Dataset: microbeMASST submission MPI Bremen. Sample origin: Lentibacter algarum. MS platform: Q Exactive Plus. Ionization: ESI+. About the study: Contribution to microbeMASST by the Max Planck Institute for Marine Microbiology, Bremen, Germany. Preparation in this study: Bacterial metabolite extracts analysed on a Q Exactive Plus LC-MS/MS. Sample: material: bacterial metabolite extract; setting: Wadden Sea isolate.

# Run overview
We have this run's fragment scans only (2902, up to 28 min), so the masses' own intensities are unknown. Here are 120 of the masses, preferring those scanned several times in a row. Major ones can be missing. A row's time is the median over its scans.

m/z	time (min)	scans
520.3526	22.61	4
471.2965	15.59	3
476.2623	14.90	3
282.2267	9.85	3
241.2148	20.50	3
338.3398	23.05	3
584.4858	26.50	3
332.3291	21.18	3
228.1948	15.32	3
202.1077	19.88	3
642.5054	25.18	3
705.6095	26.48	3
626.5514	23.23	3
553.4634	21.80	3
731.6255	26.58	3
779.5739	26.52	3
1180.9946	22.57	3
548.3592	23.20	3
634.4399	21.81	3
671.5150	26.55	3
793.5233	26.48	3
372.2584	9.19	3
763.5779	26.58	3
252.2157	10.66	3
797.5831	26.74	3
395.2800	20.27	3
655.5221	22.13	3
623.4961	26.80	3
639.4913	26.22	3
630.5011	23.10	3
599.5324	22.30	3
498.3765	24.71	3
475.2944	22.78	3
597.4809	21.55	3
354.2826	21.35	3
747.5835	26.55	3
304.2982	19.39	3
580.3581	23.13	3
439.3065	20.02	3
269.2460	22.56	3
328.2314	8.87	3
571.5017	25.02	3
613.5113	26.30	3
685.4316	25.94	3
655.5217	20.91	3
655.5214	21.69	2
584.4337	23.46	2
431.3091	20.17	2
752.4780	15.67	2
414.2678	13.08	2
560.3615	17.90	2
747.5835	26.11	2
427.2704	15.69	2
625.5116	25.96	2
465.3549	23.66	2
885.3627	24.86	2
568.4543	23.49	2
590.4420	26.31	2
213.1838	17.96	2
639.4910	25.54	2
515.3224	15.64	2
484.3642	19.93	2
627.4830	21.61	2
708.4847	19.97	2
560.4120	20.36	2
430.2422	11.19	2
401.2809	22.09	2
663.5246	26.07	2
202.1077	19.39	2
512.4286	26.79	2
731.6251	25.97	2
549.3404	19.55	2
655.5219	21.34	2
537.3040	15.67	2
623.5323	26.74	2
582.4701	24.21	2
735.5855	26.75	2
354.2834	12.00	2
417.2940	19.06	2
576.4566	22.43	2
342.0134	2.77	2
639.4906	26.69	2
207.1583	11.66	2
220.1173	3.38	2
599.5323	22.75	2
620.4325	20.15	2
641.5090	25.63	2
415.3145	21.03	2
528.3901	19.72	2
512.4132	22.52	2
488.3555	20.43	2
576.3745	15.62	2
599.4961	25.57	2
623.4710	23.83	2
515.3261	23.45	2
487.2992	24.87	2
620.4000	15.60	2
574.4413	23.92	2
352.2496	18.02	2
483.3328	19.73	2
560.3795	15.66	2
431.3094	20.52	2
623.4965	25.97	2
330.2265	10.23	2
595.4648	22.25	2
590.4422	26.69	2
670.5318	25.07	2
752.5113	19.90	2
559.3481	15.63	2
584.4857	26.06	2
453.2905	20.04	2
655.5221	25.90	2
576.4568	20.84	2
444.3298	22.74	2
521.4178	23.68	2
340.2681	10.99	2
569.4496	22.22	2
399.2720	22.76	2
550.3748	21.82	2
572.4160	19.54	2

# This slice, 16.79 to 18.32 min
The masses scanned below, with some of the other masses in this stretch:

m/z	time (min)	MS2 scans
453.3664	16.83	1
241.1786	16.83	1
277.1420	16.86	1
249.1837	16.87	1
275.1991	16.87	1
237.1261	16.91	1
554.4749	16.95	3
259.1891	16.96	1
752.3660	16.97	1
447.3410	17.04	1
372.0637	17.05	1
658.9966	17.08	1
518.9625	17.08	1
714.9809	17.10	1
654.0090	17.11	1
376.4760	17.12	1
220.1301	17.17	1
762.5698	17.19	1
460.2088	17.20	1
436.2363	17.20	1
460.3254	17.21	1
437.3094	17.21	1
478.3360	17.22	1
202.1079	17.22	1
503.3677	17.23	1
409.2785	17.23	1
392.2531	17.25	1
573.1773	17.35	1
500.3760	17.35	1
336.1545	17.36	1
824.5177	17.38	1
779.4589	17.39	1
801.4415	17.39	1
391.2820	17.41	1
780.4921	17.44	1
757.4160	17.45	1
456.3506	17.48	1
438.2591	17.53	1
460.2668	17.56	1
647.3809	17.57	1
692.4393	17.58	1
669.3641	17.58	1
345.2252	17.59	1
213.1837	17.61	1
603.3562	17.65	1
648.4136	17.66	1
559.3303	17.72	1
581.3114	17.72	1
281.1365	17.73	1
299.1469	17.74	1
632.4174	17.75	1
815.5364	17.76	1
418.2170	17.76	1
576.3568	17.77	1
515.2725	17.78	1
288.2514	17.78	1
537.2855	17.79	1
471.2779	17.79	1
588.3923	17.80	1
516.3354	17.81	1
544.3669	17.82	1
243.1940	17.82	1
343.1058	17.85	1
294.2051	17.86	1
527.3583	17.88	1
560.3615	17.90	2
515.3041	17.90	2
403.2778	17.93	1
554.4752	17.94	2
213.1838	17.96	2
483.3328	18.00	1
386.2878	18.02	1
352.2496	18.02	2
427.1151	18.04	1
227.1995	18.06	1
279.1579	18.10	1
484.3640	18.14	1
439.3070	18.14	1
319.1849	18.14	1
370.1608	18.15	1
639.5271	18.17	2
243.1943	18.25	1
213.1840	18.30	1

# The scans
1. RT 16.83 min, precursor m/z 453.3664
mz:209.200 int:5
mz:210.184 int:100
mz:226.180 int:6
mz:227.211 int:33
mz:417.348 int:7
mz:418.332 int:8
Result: Ion formula probably C26H49N2O4+. Confidence 0.85.
Annotated peaks: 418.332 = C26H44NO3+ loss of H2O + NH3 | 417.348 = C26H45N2O2+ loss of 2 H2O | 227.211 = C13H27N2O+ | 226.180 = C13H24NO2+ | 210.184 = C13H24NO+ | 209.200 = C13H25N2+

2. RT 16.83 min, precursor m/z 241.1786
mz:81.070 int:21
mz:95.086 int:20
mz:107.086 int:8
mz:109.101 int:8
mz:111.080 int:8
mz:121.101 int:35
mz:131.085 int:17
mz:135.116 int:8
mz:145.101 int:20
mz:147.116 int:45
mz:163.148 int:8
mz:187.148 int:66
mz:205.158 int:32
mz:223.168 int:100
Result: A weak lead: FA 14:2;O, C14H24O3, [M+H]+. Confidence 0.50.
Annotated peaks: 223.168 = C14H23O2+ loss of H2O | 205.158 = C14H21O+ loss of 2 H2O | 187.148 = C14H19+ loss of 3 H2O | 163.148 = C12H19+ loss of C2H6O3 | 147.116 = C11H15+ | 145.101 = C11H13+ | 135.116 = C10H15+ loss of C4H10O3 | 131.085 = C10H11+ | 121.101 = C9H13+ loss of C5H12O3 | 111.080 = C7H11O+ loss of C7H14O2 | 109.101 = C8H13+ loss of C6H12O3 | 107.086 = C8H11+ loss of C6H14O3 | 95.086 = C7H11+ loss of C7H14O3 | 81.070 = C6H9+ loss of C8H16O3

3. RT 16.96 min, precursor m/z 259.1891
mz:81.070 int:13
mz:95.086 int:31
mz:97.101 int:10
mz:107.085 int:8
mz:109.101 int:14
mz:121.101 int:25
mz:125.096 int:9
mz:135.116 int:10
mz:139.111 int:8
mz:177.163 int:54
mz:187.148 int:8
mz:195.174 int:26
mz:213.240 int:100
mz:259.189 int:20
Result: The ion is C14H27O4+. Confidence 1.00. Likely class: Fatty Acyls.
Annotated peaks: 259.189 = C14H27O4+ precursor | 195.174 = C13H23O+ loss of CH2O2 + H2O | 187.148 = C14H19+ | 177.163 = C13H21+ | 139.111 = C9H15O+ loss of C5H12O3 | 135.116 = C10H15+ | 125.096 = C8H13O+ loss of C6H14O3 | 121.101 = C9H13+ | 109.101 = C8H13+ loss of C6H14O4 | 107.085 = C8H11+ | 97.101 = C7H13+ loss of C7H14O4 | 95.086 = C7H11+ loss of C7H16O4 | 81.070 = C6H9+ loss of C8H18O4

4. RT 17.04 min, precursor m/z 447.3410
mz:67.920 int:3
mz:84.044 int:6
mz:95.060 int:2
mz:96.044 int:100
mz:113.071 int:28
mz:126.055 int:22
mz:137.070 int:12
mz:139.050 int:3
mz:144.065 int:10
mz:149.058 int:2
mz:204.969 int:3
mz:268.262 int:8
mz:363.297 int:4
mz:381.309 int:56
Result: Ion formula probably C23H47N2O6+. Confidence 0.51.
Annotated peaks: 381.309 = C22H41N2O3+ | 268.262 = C17H34NO+ loss of C6H13NO5 | 144.065 = C6H10NO3+ | 137.070 = C7H9N2O+ | 126.055 = C6H8NO2+ | 113.071 = C5H9N2O+ | 96.044 = C5H6NO+ | 84.044 = C4H6NO+

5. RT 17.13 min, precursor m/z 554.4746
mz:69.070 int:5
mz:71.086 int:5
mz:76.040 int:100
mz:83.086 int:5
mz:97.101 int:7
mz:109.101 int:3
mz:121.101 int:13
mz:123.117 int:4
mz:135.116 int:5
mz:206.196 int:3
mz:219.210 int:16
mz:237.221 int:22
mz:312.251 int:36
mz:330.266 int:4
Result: [M+H]+ of C33H63NO5; a weak lead is CC(C)CCCCCCCCCCCC(=O)OC(CCCCCCCCCCC(C)C)CC(=O)NCC(=O)O or something close to it. Confidence 0.52.
Chance of each structure for C33H63NO5 [M+H]+: CC(C)CCCCCCCCCCCC(=O)OC(CCCCCCCCCCC(C)C)CC(=O)NCC(=O)O (8%) | Topostin B-553, CCCCCCCCCCCCCC(CC(=O)NCC(=O)O)OC(=O)CCCCCCCCCCCC(C)C (8%) | none of these (84%)
Annotated peaks: 237.221 = C16H29O+ | 219.210 = C16H27+ | 135.116 = C10H15+ | 123.117 = C9H15+ | 121.101 = C9H13+ | 97.101 = C7H13+ | 83.086 = C6H11+ | 76.040 = C2H6NO2+ | 71.086 = C5H11+ | 69.070 = C5H9+

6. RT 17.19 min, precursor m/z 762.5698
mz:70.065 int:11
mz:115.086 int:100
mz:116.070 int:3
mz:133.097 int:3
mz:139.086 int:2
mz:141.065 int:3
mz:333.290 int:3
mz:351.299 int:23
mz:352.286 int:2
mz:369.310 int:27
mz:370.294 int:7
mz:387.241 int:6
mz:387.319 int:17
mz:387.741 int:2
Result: By mass alone: 115.086 C5H11N2O+, 70.065 C4H8N+. Formula: undetermined. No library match.

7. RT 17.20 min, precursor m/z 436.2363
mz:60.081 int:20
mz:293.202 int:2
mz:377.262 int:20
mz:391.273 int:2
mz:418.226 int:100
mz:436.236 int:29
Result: Losses from the precursor: H2O to 418.226. Candidate ion formulas, none certain: C29H30N3O+ 0.76. Top candidate: [M+H]+ of C29H29N3O. Under C29H30N3O+: fragment formulas: 418.226 C29H28N3+, 60.081 C3H10N+. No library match.

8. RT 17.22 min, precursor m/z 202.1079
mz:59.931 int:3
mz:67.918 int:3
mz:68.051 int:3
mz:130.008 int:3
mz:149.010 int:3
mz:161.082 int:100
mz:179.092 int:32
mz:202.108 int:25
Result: Ion formula probably C10H12N5+. Confidence 0.83.
Annotated peaks: 202.108 = C10H12N5+ precursor | 161.082 = C8H9N4+ loss of C2H3N

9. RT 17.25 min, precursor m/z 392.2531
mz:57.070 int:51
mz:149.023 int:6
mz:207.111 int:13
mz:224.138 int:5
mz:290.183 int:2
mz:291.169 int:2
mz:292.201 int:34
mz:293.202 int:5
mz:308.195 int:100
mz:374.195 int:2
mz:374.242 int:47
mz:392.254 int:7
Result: Likely formula C21H33N3O4 ([M+H]+, ion C21H34N3O4+). Confidence 0.74.
Chance of each structure for C21H33N3O4 [M+H]+: CC(C)(C)C(=O)Nc1cc(NC(=O)C(C)(C)C)c(O)c(NC(=O)C(C)(C)C)c1 (in silico) (19%) | none of these (81%)
Annotated peaks: 392.254 = C21H34N3O4+ precursor | 374.242 = C21H32N3O3+ loss of H2O | 308.195 = C16H26N3O3+ loss of C5H8O | 292.201 = C16H26N3O2+ loss of C5H8O2 | 224.138 = C11H18N3O2+ loss of C10H16O2 | 149.023 = C8H5O3+ | 57.070 = C4H9+

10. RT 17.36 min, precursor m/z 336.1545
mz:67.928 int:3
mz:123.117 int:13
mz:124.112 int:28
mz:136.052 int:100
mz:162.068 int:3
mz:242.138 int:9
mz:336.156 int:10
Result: Ion formula probably C15H27ClNO5+. Confidence 0.50.
Chance of each structure for C15H26ClNO5 [M+H]+: CC1(C)CC(OC(=O)CCC(=O)O)CC(C)(C)N1OCCCl (in silico) (15%) | none of these (85%)
Annotated peaks: 336.156 = C15H27ClNO5+ precursor | 242.138 = C12H20NO4+ loss of C3H7ClO | 136.052 = C5H11ClNO+ | 124.112 = C8H14N+ | 123.117 = C9H15+

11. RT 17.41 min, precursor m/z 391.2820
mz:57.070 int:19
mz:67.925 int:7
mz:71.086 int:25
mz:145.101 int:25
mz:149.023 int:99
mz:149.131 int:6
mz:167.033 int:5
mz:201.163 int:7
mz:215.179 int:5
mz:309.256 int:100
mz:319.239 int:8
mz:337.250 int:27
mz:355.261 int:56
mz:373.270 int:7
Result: [M+H]+ of C24H38O4; probably 12-Ketolithocholic acid, CC(CCC(=O)O)C1CCC2C3CCC4CC(O)CCC4(C)C3CC(=O)C12C or a near isomer. Confidence 0.74.
Chance of each structure for C24H38O4 [M+H]+: 12-Ketolithocholic acid, CC(CCC(=O)O)C1CCC2C3CCC4CC(O)CCC4(C)C3CC(=O)C12C (28%) | 3beta-Hydroxy-11-oxo-5beta-cholan-24-oic Acid, CC(CCC(=O)O)C1CCC2C3CCC4CC(O)CCC4(C)C3C(=O)CC12C (12%) | 3alpha,7beta-Dihydroxy-5beta-chol-22-en-24-oic Acid, CC(C=CC(=O)O)C1CCC2C3C(O)CC4CC(O)CCC4(C)C3CCC12C (6%) | 7beta-Hydroxy-12-oxo-5beta-cholan-24-oic Acid, CC(CCC(=O)O)C1CCC2C3C(O)CC4CCCCC4(C)C3CC(=O)C12C (5%) | none of these (49%)
Annotated peaks: 309.256 = C23H33+ | 215.179 = C16H23+ loss of C8H16O4 | 201.163 = C15H21+ loss of C9H18O4 | 167.033 = C8H7O4+ | 149.131 = C11H17+ | 149.023 = C8H5O3+ | 145.101 = C11H13+ | 71.086 = C5H11+ | 57.070 = C4H9+

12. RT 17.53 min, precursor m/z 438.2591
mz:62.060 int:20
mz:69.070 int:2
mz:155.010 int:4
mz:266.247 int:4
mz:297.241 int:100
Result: LPE 15:1, C20H40NO7P, [M+H]+; lysophosphatidylethanolamine by its class-specific fragments. Double-bond position and branching are not determined.
Annotated peaks: 297.241 = C18H33O3+ loss of C2H8NO4P | 155.010 = C3H8O5P+ | 62.060 = C2H8NO+

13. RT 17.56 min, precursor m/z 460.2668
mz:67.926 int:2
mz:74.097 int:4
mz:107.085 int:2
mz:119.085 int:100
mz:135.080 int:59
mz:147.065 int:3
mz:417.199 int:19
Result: Ion formula probably C26H38NO6+. This scan alone may not settle the call. Confidence 0.69.
Annotated peaks: 135.080 = C9H11O+ | 119.085 = C9H11+ | 74.097 = C4H12N+

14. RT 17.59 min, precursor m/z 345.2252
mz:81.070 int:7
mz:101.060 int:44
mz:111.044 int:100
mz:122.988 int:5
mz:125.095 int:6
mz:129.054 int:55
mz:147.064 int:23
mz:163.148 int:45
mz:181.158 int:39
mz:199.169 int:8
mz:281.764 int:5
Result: Likely formula C18H32O6 ([M+H]+, ion C18H33O6+). Confidence 0.99.
Chance of each structure for C18H32O6 [M+H]+: O=C(O)CCCCCCCCCCCOC(=O)CCCCC(=O)O (in silico) (12%) | CCCCCCCCCC(CC(=O)O)OC(=O)CCCCC(=O)O (in silico) (3%) | none of these (85%)
Annotated peaks: 199.169 = C12H23O2+ loss of C6H10O4 | 181.158 = C12H21O+ loss of C6H12O5 | 163.148 = C12H19+ loss of C6H14O6 | 147.064 = C6H11O4+ loss of C12H22O2 | 129.054 = C6H9O3+ | 125.095 = C8H13O+ | 111.044 = C6H7O2+ | 101.060 = C5H9O2+ | 81.070 = C6H9+

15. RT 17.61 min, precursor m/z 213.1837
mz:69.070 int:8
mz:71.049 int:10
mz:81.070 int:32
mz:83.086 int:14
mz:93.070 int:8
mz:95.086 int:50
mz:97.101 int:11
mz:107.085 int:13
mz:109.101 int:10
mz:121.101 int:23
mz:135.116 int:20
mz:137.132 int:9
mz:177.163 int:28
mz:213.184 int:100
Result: Likely formula C13H24O2 ([M+H]+, ion C13H25O2+). Confidence 0.92.
Annotated peaks: 213.184 = C13H25O2+ precursor | 177.163 = C13H21+ loss of 2 H2O | 137.132 = C10H17+ loss of C3H8O2 | 135.116 = C10H15+ | 109.101 = C8H13+ loss of C5H12O2 | 107.085 = C8H11+ | 97.101 = C7H13+ loss of C6H12O2 | 95.086 = C7H11+ loss of C6H14O2 | 93.070 = C7H9+ | 83.086 = C6H11+ loss of C7H14O2 | 81.070 = C6H9+ loss of C7H16O2 | 71.049 = C4H7O+ loss of C9H18O | 69.070 = C5H9+ loss of C8H16O2

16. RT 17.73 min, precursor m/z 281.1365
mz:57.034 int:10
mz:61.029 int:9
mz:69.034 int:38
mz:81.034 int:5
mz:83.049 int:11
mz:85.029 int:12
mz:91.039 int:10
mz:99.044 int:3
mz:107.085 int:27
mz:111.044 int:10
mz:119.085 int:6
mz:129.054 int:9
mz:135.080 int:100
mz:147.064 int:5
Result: The ion is C15H21O5+. Confidence 1.00.
Chance of each structure for C15H22O6 [M+H-H2O]+: Cc1ccc(C2OC(CO)C(O)C(C(O)CO)O2)cc1C (27%) | Cc1ccc(C2OCC(O)C(C(O)C(O)CO)O2)cc1C (9%) | Cc1ccc(C2OCC(O)C(C(O)C(O)CO)O2)c(C)c1 (7%) | none of these (57%)
Annotated peaks: 147.064 = C6H11O4+ loss of C9H10O | 135.080 = C9H11O+ loss of C6H10O4 | 129.054 = C6H9O3+ loss of C9H12O2 | 119.085 = C9H11+ loss of C6H10O5 | 111.044 = C6H7O2+ loss of C9H14O3 | 107.085 = C8H11+ loss of C7H10O5 | 91.039 = C3H7O3+ loss of C12H14O2 | 85.029 = C4H5O2+ loss of C11H16O3 | 83.049 = C5H7O+ loss of C10H14O4 | 81.034 = C5H5O+ | 69.034 = C4H5O+ | 61.029 = C2H5O2+ | 57.034 = C3H5O+

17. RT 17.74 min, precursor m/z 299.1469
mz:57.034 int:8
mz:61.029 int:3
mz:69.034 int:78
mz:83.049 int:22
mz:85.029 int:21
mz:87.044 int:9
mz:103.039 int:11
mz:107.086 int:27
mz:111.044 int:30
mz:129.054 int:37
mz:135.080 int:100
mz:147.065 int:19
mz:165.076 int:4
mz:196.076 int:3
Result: Likely formula C15H22O6 ([M+H]+, ion C15H23O6+). Confidence 0.98.
Chance of each structure for C15H22O6 [M+H]+: Cc1ccc(C2OCC(O)C(C(O)C(O)CO)O2)cc1C (14%) | Cc1ccc(C2OC(CO)C(O)C(C(O)CO)O2)cc1C (11%) | Cc1ccc(C2OCC(O)C(C(O)C(O)CO)O2)c(C)c1 (5%) | none of these (70%)
Annotated peaks: 147.065 = C6H11O4+ loss of C9H12O2 | 135.080 = C9H11O+ loss of C6H12O5 | 129.054 = C6H9O3+ loss of C9H14O3 | 111.044 = C6H7O2+ loss of C9H16O4 | 107.086 = C8H11+ loss of C7H12O6 | 103.039 = C4H7O3+ loss of C11H16O3 | 87.044 = C4H7O2+ | 85.029 = C4H5O2+ | 83.049 = C5H7O+ | 69.034 = C4H5O+ | 57.034 = C3H5O+

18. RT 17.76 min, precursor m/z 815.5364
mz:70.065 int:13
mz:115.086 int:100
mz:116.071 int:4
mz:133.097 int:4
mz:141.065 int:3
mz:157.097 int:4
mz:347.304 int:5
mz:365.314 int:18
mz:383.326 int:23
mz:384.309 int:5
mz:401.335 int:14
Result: By mass alone: 115.086 C5H11N2O+, 70.065 C4H8N+. Formula: undetermined. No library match.

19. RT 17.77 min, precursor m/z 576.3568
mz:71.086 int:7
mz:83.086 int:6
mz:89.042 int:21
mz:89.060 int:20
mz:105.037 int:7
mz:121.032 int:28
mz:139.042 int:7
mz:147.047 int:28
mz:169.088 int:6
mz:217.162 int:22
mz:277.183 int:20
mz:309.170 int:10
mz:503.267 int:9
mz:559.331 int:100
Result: Losses from the precursor: NH3 to 559.331. By mass alone: 89.060 C4H9O2+, 83.086 C6H11+, 71.086 C5H11+. Commonly read as 89.060 (polyethylene glycol unit), though other structures fit. Formula: undetermined. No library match.

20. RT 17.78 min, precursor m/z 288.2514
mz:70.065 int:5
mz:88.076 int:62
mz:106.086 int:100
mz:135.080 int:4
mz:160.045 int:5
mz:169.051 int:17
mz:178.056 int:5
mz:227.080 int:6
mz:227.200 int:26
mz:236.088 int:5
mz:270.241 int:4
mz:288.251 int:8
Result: C16H33NO3, seen as [M+H]+. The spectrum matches Lauryl diethanolamide, CCCCCCCCCCCC(=O)N(CCO)CCO (MSI level 2). Chain isomers are possible.
Annotated peaks: 288.251 = C16H34NO3+ precursor | 227.200 = C14H27O2+ loss of C2H7NO | 106.086 = C4H12NO2+ loss of C12H22O | 88.076 = C4H10NO+ | 70.065 = C4H8N+

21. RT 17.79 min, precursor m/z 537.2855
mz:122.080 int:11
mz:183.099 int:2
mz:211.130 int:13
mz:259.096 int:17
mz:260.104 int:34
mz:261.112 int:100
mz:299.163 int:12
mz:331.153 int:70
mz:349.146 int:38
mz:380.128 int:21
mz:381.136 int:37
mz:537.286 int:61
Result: By mass alone: 122.080 C4H12NO3+. Formula: undetermined. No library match.

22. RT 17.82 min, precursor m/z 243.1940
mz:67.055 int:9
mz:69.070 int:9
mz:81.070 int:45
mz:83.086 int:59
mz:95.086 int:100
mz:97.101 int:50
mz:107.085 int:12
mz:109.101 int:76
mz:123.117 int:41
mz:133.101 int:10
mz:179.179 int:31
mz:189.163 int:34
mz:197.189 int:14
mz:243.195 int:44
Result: Likely formula C14H26O3 ([M+H]+, ion C14H27O3+). Confidence 0.92.
Chance of each structure for C14H26O3 [M+H]+: 13-keto myristic acid, CC(=O)CCCCCCCCCCCC(=O)O (12%) | none of these (88%)
Annotated peaks: 243.195 = C14H27O3+ precursor | 197.189 = C13H25O+ loss of CH2O2 | 189.163 = C14H21+ loss of 3 H2O | 179.179 = C13H23+ loss of CH2O2 + H2O | 133.101 = C10H13+ | 123.117 = C9H15+ loss of C5H12O3 | 109.101 = C8H13+ loss of C6H14O3 | 107.085 = C8H11+ | 97.101 = C7H13+ loss of C7H14O3 | 95.086 = C7H11+ loss of C7H16O3 | 83.086 = C6H11+ loss of C8H16O3 | 81.070 = C6H9+ loss of C8H18O3 | 69.070 = C5H9+ loss of C9H18O3 | 67.055 = C5H7+ loss of C9H20O3

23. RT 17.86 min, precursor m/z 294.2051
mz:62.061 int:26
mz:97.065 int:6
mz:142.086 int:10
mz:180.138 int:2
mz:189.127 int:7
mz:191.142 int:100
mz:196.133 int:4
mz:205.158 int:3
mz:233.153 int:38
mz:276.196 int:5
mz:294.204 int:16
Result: The ion is C17H28NO3+. Confidence 0.99.
Annotated peaks: 294.204 = C17H28NO3+ precursor | 276.196 = C17H26NO2+ loss of H2O | 233.153 = C15H21O2+ loss of C2H7NO | 196.133 = C11H18NO2+ loss of C6H10O | 191.142 = C13H19O+ loss of C4H9NO2 | 189.127 = C13H17O+ loss of C4H11NO2 | 142.086 = C7H12NO2+ loss of C10H16O | 97.065 = C6H9O+ loss of C11H19NO2 | 62.061 = C2H8NO+

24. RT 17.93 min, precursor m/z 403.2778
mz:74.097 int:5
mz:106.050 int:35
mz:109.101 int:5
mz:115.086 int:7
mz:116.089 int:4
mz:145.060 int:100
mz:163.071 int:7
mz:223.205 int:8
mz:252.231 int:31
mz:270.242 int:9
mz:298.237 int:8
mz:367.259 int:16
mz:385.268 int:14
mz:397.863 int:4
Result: Likely formula C20H38N2O6 ([M+H]+, ion C20H39N2O6+). Confidence 0.97.
Chance of each structure for C20H38N2O6 [M+H]+: CC(C)CCCCCCCCCC(O)CC(=O)NCC(=O)NC(CO)C(=O)O (in silico) (12%) | CCCCCCCCCCCCC(O)CC(=O)NCC(=O)NC(CO)C(=O)O (in silico) (6%) | none of these (82%)
Annotated peaks: 385.268 = C20H37N2O5+ loss of H2O | 367.259 = C20H35N2O4+ loss of 2 H2O | 298.237 = C17H32NO3+ loss of C3H7NO3 | 270.242 = C16H32NO2+ loss of C4H7NO4 | 252.231 = C16H30NO+ loss of C4H9NO5 | 223.205 = C15H27O+ loss of C5H12N2O5 | 163.071 = C5H11N2O4+ | 145.060 = C5H9N2O3+ | 115.086 = C5H11N2O+ | 109.101 = C8H13+ | 106.050 = C3H8NO3+ | 74.097 = C4H12N+

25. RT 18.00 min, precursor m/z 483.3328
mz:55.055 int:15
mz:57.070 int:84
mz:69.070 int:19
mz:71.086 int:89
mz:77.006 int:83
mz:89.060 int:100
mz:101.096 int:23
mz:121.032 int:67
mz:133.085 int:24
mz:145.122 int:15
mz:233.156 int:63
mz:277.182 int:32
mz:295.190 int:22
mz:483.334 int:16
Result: Ion formula probably C24H51O7S+. Confidence 0.63.
Annotated peaks: 483.334 = C24H51O7S+ precursor | 277.182 = C14H29O3S+ | 233.156 = C12H25O2S+ | 145.122 = C8H17O2+ | 121.032 = C4H9O2S+ | 101.096 = C6H13O+ | 77.006 = C2H5OS+ | 71.086 = C5H11+ | 69.070 = C5H9+ | 57.070 = C4H9+ | 55.055 = C4H7+

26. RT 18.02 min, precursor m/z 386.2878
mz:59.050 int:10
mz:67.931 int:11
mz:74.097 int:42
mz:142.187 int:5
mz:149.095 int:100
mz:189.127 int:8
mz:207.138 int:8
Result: Ion formula probably C21H40NO5+. Confidence 0.54.
Annotated peaks: 207.138 = C13H19O2+ | 189.127 = C13H17O+ | 149.095 = C10H13O+ | 74.097 = C4H12N+ | 59.050 = C3H7O+

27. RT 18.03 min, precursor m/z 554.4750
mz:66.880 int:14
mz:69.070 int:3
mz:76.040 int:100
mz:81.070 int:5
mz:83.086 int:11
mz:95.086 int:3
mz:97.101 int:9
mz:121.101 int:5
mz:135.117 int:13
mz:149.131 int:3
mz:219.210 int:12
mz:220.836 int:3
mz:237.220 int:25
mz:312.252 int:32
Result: [M+H]+ of C33H63NO5; a weak lead is CC(C)CCCCCCCCCCCC(=O)OC(CCCCCCCCCCC(C)C)CC(=O)NCC(=O)O or something close to it. Confidence 0.52.
Chance of each structure for C33H63NO5 [M+H]+: CC(C)CCCCCCCCCCCC(=O)OC(CCCCCCCCCCC(C)C)CC(=O)NCC(=O)O (8%) | Topostin B-553, CCCCCCCCCCCCCC(CC(=O)NCC(=O)O)OC(=O)CCCCCCCCCCCC(C)C (8%) | none of these (84%)
Annotated peaks: 312.252 = C18H34NO3+ | 237.220 = C16H29O+ | 219.210 = C16H27+ | 135.117 = C10H15+ | 121.101 = C9H13+ | 97.101 = C7H13+ | 83.086 = C6H11+ | 81.070 = C6H9+ | 76.040 = C2H6NO2+

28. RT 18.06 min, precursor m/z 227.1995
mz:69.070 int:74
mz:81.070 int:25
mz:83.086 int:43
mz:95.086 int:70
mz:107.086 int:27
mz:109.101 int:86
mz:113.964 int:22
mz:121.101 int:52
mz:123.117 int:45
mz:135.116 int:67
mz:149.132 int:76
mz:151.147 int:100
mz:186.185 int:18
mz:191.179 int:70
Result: Likely formula C14H26O2 ([M+H]+, ion C14H27O2+). Confidence 0.94.
Annotated peaks: 191.179 = C14H23+ loss of 2 H2O | 151.147 = C11H19+ loss of C3H8O2 | 149.132 = C11H17+ | 123.117 = C9H15+ loss of C5H12O2 | 121.101 = C9H13+ | 109.101 = C8H13+ loss of C6H14O2 | 107.086 = C8H11+ | 95.086 = C7H11+ loss of C7H16O2 | 83.086 = C6H11+ loss of C8H16O2 | 81.070 = C6H9+ loss of C8H18O2 | 69.070 = C5H9+ loss of C9H18O2

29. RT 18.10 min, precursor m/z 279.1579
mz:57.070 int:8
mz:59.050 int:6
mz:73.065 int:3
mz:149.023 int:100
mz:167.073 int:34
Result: Likely formula C16H22O4 ([M+H]+, ion C16H23O4+). Confidence 0.96.
Chance of each structure for C16H22O4 [M+H]+: Diisobutyl phthalate, CC(C)COC(=O)c1ccccc1C(=O)OCC(C)C (35%) | Dibutyl phthalate, CCCCOC(=O)c1ccccc1C(=O)OCCCC (7%) | Octyl hydrogen phthalate, CCCCCCCCOC(=O)c1ccccc1C(=O)O (4%) | none of these (54%)
Annotated peaks: 149.023 = C8H5O3+ loss of C8H18O | 59.050 = C3H7O+ | 57.070 = C4H9+

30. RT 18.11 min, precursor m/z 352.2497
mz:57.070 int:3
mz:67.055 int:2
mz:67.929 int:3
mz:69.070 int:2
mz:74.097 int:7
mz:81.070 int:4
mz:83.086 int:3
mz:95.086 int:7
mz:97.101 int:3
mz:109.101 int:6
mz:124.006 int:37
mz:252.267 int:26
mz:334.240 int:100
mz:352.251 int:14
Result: Likely formula C17H37NO4S ([M+H]+, ion C17H38NO4S+). Confidence 0.98.
Annotated peaks: 352.251 = C17H38NO4S+ precursor | 334.240 = C17H36NO3S+ loss of H2O | 252.267 = C17H34N+ | 124.006 = C2H6NO3S+ | 109.101 = C8H13+ | 95.086 = C7H11+ | 74.097 = C4H12N+

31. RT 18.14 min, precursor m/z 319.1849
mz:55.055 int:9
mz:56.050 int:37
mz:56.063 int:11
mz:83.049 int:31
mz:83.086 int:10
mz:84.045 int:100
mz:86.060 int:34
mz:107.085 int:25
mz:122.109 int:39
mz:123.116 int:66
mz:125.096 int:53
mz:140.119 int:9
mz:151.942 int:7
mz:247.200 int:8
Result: Likely formula C14H23NO6 ([M+NH4]+, ion C14H27N2O6+). Another ion of the same compound would help confirm this. Confidence 0.81.
Annotated peaks: 247.200 = C12H27N2O3+ loss of C2O3 | 125.096 = C8H13O+ loss of C6H14N2O5 | 123.116 = C9H15+ loss of C5H12N2O6 | 107.085 = C8H11+ | 86.060 = C4H8NO+ | 84.045 = C4H6NO+ | 83.086 = C6H11+ | 83.049 = C5H7O+ | 56.050 = C3H6N+ | 55.055 = C4H7+

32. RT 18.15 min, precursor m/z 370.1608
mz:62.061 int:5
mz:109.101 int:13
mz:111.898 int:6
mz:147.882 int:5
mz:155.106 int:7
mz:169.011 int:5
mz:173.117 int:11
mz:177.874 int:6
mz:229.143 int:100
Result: The ion is C14H29NO8P+. Confidence 0.99.
Annotated peaks: 229.143 = C12H21O4+ loss of C2H8NO4P | 173.117 = C9H17O3+ loss of C5H12NO5P | 155.106 = C9H15O2+ | 109.101 = C8H13+ | 62.061 = C2H8NO+

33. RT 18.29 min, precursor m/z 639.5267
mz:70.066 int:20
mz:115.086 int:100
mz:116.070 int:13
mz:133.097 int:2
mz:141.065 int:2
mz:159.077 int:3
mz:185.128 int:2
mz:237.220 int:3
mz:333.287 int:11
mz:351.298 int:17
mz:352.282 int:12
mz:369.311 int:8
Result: Likely formula C37H70N2O6 ([M+H]+, ion C37H71N2O6+). Confidence 0.90.
Annotated peaks: 369.311 = C21H41N2O3+ | 116.070 = C5H10NO2+ | 115.086 = C5H11N2O+ | 70.066 = C4H8N+

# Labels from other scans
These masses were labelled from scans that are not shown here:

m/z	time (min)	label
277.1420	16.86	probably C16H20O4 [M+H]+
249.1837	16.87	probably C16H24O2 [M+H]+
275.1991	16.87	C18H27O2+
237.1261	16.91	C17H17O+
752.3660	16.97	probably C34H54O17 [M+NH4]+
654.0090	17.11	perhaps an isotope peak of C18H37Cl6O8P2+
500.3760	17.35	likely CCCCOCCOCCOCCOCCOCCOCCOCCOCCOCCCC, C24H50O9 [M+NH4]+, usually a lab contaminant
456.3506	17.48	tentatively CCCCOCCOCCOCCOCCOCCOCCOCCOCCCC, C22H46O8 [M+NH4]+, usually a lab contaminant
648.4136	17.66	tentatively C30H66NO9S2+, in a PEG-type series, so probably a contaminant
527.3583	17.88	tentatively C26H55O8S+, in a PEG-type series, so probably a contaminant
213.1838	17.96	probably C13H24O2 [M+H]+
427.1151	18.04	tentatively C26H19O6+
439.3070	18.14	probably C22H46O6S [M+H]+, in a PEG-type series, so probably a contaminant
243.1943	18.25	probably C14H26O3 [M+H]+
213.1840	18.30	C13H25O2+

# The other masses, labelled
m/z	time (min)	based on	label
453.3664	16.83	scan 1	tentatively C26H49N2O4+
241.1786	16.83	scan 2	tentatively FA 14:2;O, C14H24O3 [M+H]+
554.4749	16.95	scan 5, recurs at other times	tentatively CC(C)CCCCCCCCCCCC(=O)OC(CCCCCCCCCCC(C)C)CC(=O)NCC(=O)O or an isomer, C33H63NO5 [M+H]+ (perhaps background, or a peak's tail)
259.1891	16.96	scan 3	C14H27O4+
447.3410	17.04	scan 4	tentatively C23H47N2O6+
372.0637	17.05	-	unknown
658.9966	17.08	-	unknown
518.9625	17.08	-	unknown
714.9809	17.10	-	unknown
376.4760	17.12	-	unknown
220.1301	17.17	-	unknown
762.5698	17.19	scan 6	unknown
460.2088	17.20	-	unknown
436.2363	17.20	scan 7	unknown
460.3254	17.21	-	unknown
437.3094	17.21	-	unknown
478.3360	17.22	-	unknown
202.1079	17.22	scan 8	tentatively C10H12N5+
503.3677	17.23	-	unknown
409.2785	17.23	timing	probably [M+NH4]+ of the molecule that gives 392.2531 (C21H33N3O4)
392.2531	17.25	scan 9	probably C21H33N3O4 [M+H]+
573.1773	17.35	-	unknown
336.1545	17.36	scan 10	tentatively C15H27ClNO5+
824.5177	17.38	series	likely a PEG-type polymer or detergent, in a series 44.026 Da apart in neutral mass
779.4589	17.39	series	likely a PEG-type polymer or detergent, in a series 44.026 Da apart in neutral mass
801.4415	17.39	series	likely a PEG-type polymer or detergent, in a series 44.026 Da apart in neutral mass
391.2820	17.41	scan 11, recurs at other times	likely 12-Ketolithocholic acid or an isomer, C24H38O4 [M+H]+ (perhaps background, or a peak's tail)
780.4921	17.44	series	likely a PEG-type polymer or detergent, in a series 44.026 Da apart in neutral mass
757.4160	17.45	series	likely a PEG-type polymer or detergent, in a series 44.026 Da apart in neutral mass
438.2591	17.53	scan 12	LPE 15:1, C20H40NO7P [M+H]+
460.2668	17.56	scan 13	tentatively C26H38NO6+
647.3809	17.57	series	likely a PEG-type polymer or detergent, in a series 44.026 Da apart in neutral mass
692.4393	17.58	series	likely a PEG-type polymer or detergent, in a series 44.026 Da apart in neutral mass
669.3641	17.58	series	likely a PEG-type polymer or detergent, in a series 44.026 Da apart in neutral mass
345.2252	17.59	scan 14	probably C18H32O6 [M+H]+
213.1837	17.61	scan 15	probably C13H24O2 [M+H]+
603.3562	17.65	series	likely a PEG-type polymer or detergent, in a series 44.026 Da apart in neutral mass
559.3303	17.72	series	likely a PEG-type polymer or detergent, in a series 44.026 Da apart in neutral mass
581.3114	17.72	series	likely a PEG-type polymer or detergent, in a series 44.026 Da apart in neutral mass
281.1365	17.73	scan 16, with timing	probably [M+H-H2O]+ of the molecule that gives 299.1469 (C15H22O6)
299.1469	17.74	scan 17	probably C15H22O6 [M+H]+
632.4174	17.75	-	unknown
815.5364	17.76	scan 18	unknown
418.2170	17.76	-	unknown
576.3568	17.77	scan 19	unknown
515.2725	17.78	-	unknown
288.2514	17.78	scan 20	putatively Lauryl diethanolamide or an isomer, C16H33NO3 [M+H]+, usually a lab contaminant
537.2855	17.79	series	likely a PEG-type polymer or detergent, in a series 44.026 Da apart in neutral mass
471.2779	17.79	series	likely a PEG-type polymer or detergent, in a series 44.026 Da apart in neutral mass
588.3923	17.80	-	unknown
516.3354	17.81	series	likely a PEG-type polymer or detergent, in a series 44.026 Da apart in neutral mass
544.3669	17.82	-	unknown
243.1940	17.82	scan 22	probably C14H26O3 [M+H]+
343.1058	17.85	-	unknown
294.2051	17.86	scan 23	C17H28NO3+
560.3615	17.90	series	likely a PEG-type polymer or detergent, in a series 44.026 Da apart in neutral mass
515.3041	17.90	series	likely a PEG-type polymer or detergent, in a series 44.026 Da apart in neutral mass
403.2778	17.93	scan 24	probably C20H38N2O6 [M+H]+
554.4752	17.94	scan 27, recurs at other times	tentatively CC(C)CCCCCCCCCCCC(=O)OC(CCCCCCCCCCC(C)C)CC(=O)NCC(=O)O or an isomer, C33H63NO5 [M+H]+ (perhaps background, or a peak's tail)
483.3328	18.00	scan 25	tentatively C24H51O7S+, in a PEG-type series, so probably a contaminant
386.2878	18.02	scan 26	tentatively C21H40NO5+
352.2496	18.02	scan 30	probably C17H37NO4S [M+H]+
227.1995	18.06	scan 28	probably C14H26O2 [M+H]+
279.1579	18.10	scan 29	probably C16H22O4 [M+H]+
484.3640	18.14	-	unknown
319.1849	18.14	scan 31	probably C14H23NO6 [M+NH4]+
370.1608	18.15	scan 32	C14H29NO8P+
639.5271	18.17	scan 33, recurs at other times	probably C37H70N2O6 [M+H]+ (perhaps background, or a peak's tail)

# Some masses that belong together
- At 17.25 min, 2 masses probably come from one molecule, C21H33N3O4: 392.2531 [M+H]+ and 409.2785 [M+NH4]+.
- At 17.74 min, 2 masses probably come from one molecule, C15H22O6: 299.1469 [M+H]+ and 281.1365 [M+H-H2O]+.